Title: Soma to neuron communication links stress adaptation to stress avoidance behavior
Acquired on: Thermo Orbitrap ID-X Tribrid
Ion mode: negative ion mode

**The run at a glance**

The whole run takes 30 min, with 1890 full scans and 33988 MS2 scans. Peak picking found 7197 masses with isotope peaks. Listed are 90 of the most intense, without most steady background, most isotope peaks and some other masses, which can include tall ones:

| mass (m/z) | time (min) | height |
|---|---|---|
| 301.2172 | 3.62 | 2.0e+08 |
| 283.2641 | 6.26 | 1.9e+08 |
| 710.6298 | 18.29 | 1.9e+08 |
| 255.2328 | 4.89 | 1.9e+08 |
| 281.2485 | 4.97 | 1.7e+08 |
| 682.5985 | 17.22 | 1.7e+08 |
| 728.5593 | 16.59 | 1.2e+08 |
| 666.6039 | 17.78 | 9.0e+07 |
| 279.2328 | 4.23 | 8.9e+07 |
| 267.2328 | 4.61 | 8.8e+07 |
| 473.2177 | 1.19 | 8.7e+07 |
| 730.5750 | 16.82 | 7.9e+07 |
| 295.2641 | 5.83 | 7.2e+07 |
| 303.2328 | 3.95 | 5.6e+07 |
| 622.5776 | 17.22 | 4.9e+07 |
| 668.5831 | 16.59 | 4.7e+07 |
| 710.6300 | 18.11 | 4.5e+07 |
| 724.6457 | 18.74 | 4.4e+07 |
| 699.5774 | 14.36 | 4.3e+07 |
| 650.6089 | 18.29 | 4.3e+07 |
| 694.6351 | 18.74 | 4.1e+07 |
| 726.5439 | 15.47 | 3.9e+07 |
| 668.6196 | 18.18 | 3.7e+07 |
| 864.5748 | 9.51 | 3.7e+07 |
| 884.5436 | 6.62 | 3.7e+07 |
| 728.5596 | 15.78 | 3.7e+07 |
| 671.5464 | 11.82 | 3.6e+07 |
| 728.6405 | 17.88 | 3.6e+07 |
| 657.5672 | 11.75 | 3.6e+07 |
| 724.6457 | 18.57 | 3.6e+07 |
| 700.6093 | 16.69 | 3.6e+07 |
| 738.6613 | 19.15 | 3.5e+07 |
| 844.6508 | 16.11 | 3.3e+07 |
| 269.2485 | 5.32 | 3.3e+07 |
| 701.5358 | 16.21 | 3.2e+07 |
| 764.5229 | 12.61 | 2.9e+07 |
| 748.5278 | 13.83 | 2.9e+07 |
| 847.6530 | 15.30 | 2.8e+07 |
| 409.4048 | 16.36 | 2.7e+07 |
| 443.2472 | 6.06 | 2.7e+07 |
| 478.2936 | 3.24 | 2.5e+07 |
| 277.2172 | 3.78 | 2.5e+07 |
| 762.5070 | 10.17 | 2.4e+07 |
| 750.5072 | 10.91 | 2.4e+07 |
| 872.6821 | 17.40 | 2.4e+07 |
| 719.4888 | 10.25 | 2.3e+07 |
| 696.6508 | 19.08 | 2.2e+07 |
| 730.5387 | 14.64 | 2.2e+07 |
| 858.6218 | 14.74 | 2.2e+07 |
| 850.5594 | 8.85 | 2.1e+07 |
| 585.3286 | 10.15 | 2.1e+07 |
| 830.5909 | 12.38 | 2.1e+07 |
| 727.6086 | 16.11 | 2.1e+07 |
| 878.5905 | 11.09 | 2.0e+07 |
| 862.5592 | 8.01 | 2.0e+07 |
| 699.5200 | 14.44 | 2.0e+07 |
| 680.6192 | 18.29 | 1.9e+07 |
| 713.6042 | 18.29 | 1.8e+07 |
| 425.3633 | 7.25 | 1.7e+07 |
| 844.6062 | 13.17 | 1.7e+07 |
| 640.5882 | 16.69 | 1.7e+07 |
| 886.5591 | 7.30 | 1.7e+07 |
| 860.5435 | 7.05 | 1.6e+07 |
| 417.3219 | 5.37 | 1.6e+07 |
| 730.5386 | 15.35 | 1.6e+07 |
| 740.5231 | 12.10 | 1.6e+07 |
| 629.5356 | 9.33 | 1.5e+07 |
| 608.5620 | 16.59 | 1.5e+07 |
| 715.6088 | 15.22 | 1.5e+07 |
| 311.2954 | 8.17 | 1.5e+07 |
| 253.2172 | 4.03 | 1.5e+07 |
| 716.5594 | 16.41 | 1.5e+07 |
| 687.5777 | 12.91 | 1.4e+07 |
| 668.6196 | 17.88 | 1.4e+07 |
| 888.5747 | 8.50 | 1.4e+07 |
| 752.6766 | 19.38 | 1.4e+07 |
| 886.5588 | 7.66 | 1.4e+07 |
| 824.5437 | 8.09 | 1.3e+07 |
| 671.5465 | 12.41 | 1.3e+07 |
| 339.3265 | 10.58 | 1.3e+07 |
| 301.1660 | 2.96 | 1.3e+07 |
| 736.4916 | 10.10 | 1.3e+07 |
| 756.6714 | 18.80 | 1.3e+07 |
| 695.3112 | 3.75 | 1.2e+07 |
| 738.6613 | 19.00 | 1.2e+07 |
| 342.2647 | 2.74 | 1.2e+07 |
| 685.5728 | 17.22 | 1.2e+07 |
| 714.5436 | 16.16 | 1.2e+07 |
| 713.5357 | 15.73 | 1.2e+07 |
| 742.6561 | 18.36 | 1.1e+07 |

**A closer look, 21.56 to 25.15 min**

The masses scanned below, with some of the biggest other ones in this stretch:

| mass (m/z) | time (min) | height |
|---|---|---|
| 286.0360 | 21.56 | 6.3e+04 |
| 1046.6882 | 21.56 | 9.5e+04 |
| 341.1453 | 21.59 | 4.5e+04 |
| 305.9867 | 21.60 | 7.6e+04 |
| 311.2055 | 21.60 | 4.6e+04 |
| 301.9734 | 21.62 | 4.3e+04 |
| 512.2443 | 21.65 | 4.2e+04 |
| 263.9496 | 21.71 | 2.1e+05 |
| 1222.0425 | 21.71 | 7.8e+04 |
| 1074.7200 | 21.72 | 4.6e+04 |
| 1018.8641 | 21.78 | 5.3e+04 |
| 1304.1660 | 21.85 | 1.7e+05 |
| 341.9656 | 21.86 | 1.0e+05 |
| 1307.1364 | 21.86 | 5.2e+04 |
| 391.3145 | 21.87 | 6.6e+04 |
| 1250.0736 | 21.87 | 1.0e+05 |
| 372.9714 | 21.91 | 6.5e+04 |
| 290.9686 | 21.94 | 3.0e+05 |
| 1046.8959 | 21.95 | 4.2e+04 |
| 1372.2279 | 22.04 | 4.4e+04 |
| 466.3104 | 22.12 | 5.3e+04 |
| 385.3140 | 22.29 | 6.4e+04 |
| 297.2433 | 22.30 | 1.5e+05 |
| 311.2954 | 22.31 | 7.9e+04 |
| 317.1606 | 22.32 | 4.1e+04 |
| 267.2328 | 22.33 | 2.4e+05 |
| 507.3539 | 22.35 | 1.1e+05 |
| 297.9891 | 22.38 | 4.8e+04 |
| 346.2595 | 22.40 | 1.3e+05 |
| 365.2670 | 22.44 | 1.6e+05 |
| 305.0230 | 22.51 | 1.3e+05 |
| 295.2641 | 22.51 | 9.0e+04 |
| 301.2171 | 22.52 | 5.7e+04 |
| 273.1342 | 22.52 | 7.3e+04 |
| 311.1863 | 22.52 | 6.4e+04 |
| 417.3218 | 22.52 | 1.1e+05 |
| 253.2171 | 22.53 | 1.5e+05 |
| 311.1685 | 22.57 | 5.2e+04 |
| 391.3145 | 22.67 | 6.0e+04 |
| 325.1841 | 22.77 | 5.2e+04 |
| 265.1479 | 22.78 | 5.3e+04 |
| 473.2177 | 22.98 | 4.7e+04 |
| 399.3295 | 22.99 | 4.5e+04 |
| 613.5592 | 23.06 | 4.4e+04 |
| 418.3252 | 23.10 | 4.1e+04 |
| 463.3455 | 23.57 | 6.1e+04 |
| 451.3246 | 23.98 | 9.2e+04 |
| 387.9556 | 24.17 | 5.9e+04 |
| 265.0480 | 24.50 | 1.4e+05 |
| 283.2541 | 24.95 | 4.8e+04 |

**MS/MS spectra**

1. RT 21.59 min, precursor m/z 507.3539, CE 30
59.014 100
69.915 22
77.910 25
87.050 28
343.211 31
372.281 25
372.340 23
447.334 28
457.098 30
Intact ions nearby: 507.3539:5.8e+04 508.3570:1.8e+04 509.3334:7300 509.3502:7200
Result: Losses from the precursor: C2H4O2 to 447.334.

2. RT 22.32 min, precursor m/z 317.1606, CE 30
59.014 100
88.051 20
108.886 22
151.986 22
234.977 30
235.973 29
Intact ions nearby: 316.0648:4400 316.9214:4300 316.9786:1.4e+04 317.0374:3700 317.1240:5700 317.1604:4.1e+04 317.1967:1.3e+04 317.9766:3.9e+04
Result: Ion formula probably C15H25O7-. A better scan would help confirm this. Some main peaks are unassigned, so the spectrum may be mixed. The spectrum may be mixed.

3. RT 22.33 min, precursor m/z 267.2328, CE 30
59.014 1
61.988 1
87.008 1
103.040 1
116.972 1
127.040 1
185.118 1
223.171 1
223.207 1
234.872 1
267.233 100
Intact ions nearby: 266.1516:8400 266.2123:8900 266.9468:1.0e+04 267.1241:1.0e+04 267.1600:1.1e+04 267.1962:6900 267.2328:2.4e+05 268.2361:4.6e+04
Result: Ion formula probably C17H31O2-.

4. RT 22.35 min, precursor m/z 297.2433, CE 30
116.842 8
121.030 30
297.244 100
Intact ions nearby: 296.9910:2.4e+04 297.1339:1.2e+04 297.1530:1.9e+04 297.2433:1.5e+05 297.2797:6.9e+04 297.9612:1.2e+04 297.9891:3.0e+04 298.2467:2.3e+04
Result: The ion is C18H33O3-. A better scan would help confirm this. The spectrum may be mixed.

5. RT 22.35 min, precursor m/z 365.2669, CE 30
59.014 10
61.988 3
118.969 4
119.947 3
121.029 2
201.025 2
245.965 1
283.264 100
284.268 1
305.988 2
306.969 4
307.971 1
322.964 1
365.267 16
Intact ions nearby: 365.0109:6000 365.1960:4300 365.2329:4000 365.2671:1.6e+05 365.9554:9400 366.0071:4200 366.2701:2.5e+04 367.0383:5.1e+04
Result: Ion formula probably C20H38NaO4-. This ion alone may not settle the call. Confidence 0.74.
Peak formulas, by exact mass: 59.014: C2H3O2-; 283.264: C18H35O2- (loss of C2H3NaO2); 365.267: C20H38NaO4- precursor

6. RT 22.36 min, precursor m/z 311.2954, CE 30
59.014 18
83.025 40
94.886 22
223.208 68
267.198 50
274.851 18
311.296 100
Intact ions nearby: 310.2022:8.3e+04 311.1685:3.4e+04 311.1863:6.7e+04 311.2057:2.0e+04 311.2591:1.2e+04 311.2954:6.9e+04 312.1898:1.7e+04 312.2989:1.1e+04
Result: Likely formula C20H40O2 ([M-H]-, ion C20H39O2-). The spectrum may be mixed.

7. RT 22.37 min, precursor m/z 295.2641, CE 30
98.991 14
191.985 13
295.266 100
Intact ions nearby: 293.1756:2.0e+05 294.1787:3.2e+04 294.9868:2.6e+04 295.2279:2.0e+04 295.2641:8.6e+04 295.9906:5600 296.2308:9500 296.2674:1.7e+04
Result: Ion formula probably C19H35O2-. A better scan would help confirm this.

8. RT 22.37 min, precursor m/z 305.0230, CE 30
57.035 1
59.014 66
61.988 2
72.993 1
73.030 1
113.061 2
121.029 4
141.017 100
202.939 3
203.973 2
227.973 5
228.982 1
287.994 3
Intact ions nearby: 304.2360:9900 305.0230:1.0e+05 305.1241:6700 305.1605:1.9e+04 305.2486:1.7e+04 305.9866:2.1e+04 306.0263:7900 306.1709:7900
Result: Probably not a sample metabolite as such: salt cluster ion, C8H12O8Na3-. Confidence 0.97.

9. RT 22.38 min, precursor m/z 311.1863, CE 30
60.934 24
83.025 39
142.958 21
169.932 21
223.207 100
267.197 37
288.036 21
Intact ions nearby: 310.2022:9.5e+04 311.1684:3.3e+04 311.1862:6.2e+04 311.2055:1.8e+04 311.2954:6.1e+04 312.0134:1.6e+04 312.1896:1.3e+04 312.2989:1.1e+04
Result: Likely formula C17H28O5 ([M-H]-, ion C17H27O5-). A better scan would help confirm this. Confidence 0.70. The spectrum may be mixed.
Peak formulas, by exact mass: 223.207: C15H27O- (loss of C2O4); 267.197: C16H27O3- (loss of CO2)
Ranked candidates for C17H28O5 [M-H]-: COC(C)(C)CCCC(C)CC=C(C(=O)O)C(C)=CC(=O)O (36%); something else (64%)

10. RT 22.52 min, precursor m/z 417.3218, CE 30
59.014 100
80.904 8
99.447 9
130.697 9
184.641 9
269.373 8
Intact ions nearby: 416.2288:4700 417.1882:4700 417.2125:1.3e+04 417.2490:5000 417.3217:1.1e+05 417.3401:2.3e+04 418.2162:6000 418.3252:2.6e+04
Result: The ion is C23H45O6-. A better scan would help confirm this. Confidence 0.96.
Peak formulas, by exact mass: 59.014: C2H3O2-

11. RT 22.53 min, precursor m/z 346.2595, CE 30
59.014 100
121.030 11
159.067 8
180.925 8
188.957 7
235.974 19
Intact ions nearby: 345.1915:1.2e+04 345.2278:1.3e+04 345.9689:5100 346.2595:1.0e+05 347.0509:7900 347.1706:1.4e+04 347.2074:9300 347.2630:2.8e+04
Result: The ion is C18H36NO5-. Confidence 0.98.
Peak formulas, by exact mass: 59.014: C2H3O2-; 121.030: C7H5O2-; 159.067: C7H11O4- (loss of C11H25NO)
Ranked candidates for C16H33NO3 [M+CH3COO]-: Lauryl diethanolamide, CCCCCCCCCCCC(=O)N(CCO)CCO (28%); N-[2-(2-hydroxyethoxy)ethyl]dodecanamide, CCCCCCCCCCCC(=O)NCCOCCO (4%); something else (68%)

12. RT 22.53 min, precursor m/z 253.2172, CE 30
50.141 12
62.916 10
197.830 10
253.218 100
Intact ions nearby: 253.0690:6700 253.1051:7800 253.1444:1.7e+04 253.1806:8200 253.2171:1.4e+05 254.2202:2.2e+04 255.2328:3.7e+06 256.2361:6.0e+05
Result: The ion is C16H29O2-. A better scan would help confirm this.

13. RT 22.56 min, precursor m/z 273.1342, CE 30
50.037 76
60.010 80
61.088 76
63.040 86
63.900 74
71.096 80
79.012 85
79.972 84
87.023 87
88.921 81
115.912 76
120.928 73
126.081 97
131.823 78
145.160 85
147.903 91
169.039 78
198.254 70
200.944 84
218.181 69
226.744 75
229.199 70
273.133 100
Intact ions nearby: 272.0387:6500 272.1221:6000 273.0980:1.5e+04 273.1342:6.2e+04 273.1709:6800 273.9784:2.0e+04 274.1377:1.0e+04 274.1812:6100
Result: Ion formula probably C13H21O6-. A better scan would help confirm this. Some main peaks are unassigned, so the spectrum may be mixed.

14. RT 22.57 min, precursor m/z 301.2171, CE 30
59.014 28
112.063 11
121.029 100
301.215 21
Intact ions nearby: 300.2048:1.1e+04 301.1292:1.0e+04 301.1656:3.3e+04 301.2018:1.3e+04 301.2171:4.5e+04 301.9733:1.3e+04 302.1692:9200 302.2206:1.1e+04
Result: The ion is C20H29O2-. Confidence 0.95.
Peak formulas, by exact mass: 59.014: C2H3O2-; 121.029: C7H5O2- (loss of C13H24); 301.215: C20H29O2- precursor

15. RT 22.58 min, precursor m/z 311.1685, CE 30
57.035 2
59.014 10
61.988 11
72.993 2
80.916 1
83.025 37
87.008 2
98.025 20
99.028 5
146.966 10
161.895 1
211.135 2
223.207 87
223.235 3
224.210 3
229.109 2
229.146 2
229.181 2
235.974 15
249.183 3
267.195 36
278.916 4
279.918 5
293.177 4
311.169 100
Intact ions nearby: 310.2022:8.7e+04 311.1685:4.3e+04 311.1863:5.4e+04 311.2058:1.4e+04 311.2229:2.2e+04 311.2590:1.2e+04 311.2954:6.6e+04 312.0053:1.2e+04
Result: No annotation. The spectrum may be mixed.

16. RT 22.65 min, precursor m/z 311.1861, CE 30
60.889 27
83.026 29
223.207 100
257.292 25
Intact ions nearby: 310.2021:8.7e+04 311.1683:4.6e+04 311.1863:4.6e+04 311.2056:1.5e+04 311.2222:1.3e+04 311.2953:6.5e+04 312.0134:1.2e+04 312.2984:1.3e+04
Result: The ion is C17H27O5-. Confidence 0.90.
Peak formulas, by exact mass: 223.207: C15H27O- (loss of C2O4)

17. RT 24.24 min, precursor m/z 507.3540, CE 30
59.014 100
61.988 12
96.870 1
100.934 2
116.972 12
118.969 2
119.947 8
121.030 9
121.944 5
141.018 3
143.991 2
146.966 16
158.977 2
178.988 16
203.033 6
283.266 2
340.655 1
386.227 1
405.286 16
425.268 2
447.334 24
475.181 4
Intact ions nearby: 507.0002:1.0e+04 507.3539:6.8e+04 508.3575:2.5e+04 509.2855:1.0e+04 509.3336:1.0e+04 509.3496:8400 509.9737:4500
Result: Losses from the precursor: C2H4O2 to 447.334.

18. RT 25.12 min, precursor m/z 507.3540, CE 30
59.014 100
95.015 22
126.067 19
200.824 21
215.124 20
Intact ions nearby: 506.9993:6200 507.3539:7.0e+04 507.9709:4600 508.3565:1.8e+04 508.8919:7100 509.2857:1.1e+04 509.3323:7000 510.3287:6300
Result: No annotation.

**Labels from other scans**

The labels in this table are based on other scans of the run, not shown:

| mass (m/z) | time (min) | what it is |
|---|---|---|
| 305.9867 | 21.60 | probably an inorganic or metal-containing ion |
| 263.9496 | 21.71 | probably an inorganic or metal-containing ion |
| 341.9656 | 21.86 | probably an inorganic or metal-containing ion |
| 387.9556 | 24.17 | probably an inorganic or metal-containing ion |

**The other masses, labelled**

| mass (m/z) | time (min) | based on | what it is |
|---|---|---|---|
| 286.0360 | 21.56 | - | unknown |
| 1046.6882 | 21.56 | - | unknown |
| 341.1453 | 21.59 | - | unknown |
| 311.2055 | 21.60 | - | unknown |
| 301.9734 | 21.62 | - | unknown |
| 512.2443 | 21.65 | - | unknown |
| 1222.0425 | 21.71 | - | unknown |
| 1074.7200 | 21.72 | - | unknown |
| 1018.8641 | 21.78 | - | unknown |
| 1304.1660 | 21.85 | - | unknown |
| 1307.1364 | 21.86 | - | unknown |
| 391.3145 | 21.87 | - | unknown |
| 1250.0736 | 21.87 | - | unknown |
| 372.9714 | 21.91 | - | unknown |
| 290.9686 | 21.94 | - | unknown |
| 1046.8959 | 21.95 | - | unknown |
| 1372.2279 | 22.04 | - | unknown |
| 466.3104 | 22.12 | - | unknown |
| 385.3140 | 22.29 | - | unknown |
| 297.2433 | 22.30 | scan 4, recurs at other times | probably C18H33O3- (the spectrum may be mixed) (perhaps background, or a peak's tail) |
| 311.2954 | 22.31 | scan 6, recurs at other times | probably C20H40O2 [M-H]- (the spectrum may be mixed) (perhaps background, or a peak's tail) |
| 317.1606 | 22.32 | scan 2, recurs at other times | tentatively C15H25O7- (the spectrum may be mixed) (perhaps background, or a peak's tail) |
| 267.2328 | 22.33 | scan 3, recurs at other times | tentatively C17H31O2- (perhaps background, or a peak's tail) |
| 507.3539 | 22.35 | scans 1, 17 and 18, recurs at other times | unknown (perhaps background, or a peak's tail) |
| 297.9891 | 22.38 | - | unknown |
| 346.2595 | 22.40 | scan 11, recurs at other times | C18H36NO5- (perhaps background, or a peak's tail) |
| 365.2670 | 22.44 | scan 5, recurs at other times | tentatively C20H38NaO4- (perhaps background, or a peak's tail) |
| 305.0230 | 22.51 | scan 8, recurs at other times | probably a salt cluster ion (perhaps background, or a peak's tail) |
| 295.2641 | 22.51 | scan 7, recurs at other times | tentatively C19H35O2- (perhaps background, or a peak's tail) |
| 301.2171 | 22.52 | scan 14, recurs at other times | C20H29O2- (perhaps background, or a peak's tail) |
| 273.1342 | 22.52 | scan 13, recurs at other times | tentatively C13H21O6- (the spectrum may be mixed) (perhaps background, or a peak's tail) |
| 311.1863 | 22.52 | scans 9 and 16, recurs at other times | probably C17H28O5 [M-H]- (the spectrum may be mixed) (perhaps background, or a peak's tail) |
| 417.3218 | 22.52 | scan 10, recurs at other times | probably C23H45O6- (perhaps background, or a peak's tail) |
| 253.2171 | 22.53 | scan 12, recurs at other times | probably C16H29O2- (perhaps background, or a peak's tail) |
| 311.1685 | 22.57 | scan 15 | unknown |
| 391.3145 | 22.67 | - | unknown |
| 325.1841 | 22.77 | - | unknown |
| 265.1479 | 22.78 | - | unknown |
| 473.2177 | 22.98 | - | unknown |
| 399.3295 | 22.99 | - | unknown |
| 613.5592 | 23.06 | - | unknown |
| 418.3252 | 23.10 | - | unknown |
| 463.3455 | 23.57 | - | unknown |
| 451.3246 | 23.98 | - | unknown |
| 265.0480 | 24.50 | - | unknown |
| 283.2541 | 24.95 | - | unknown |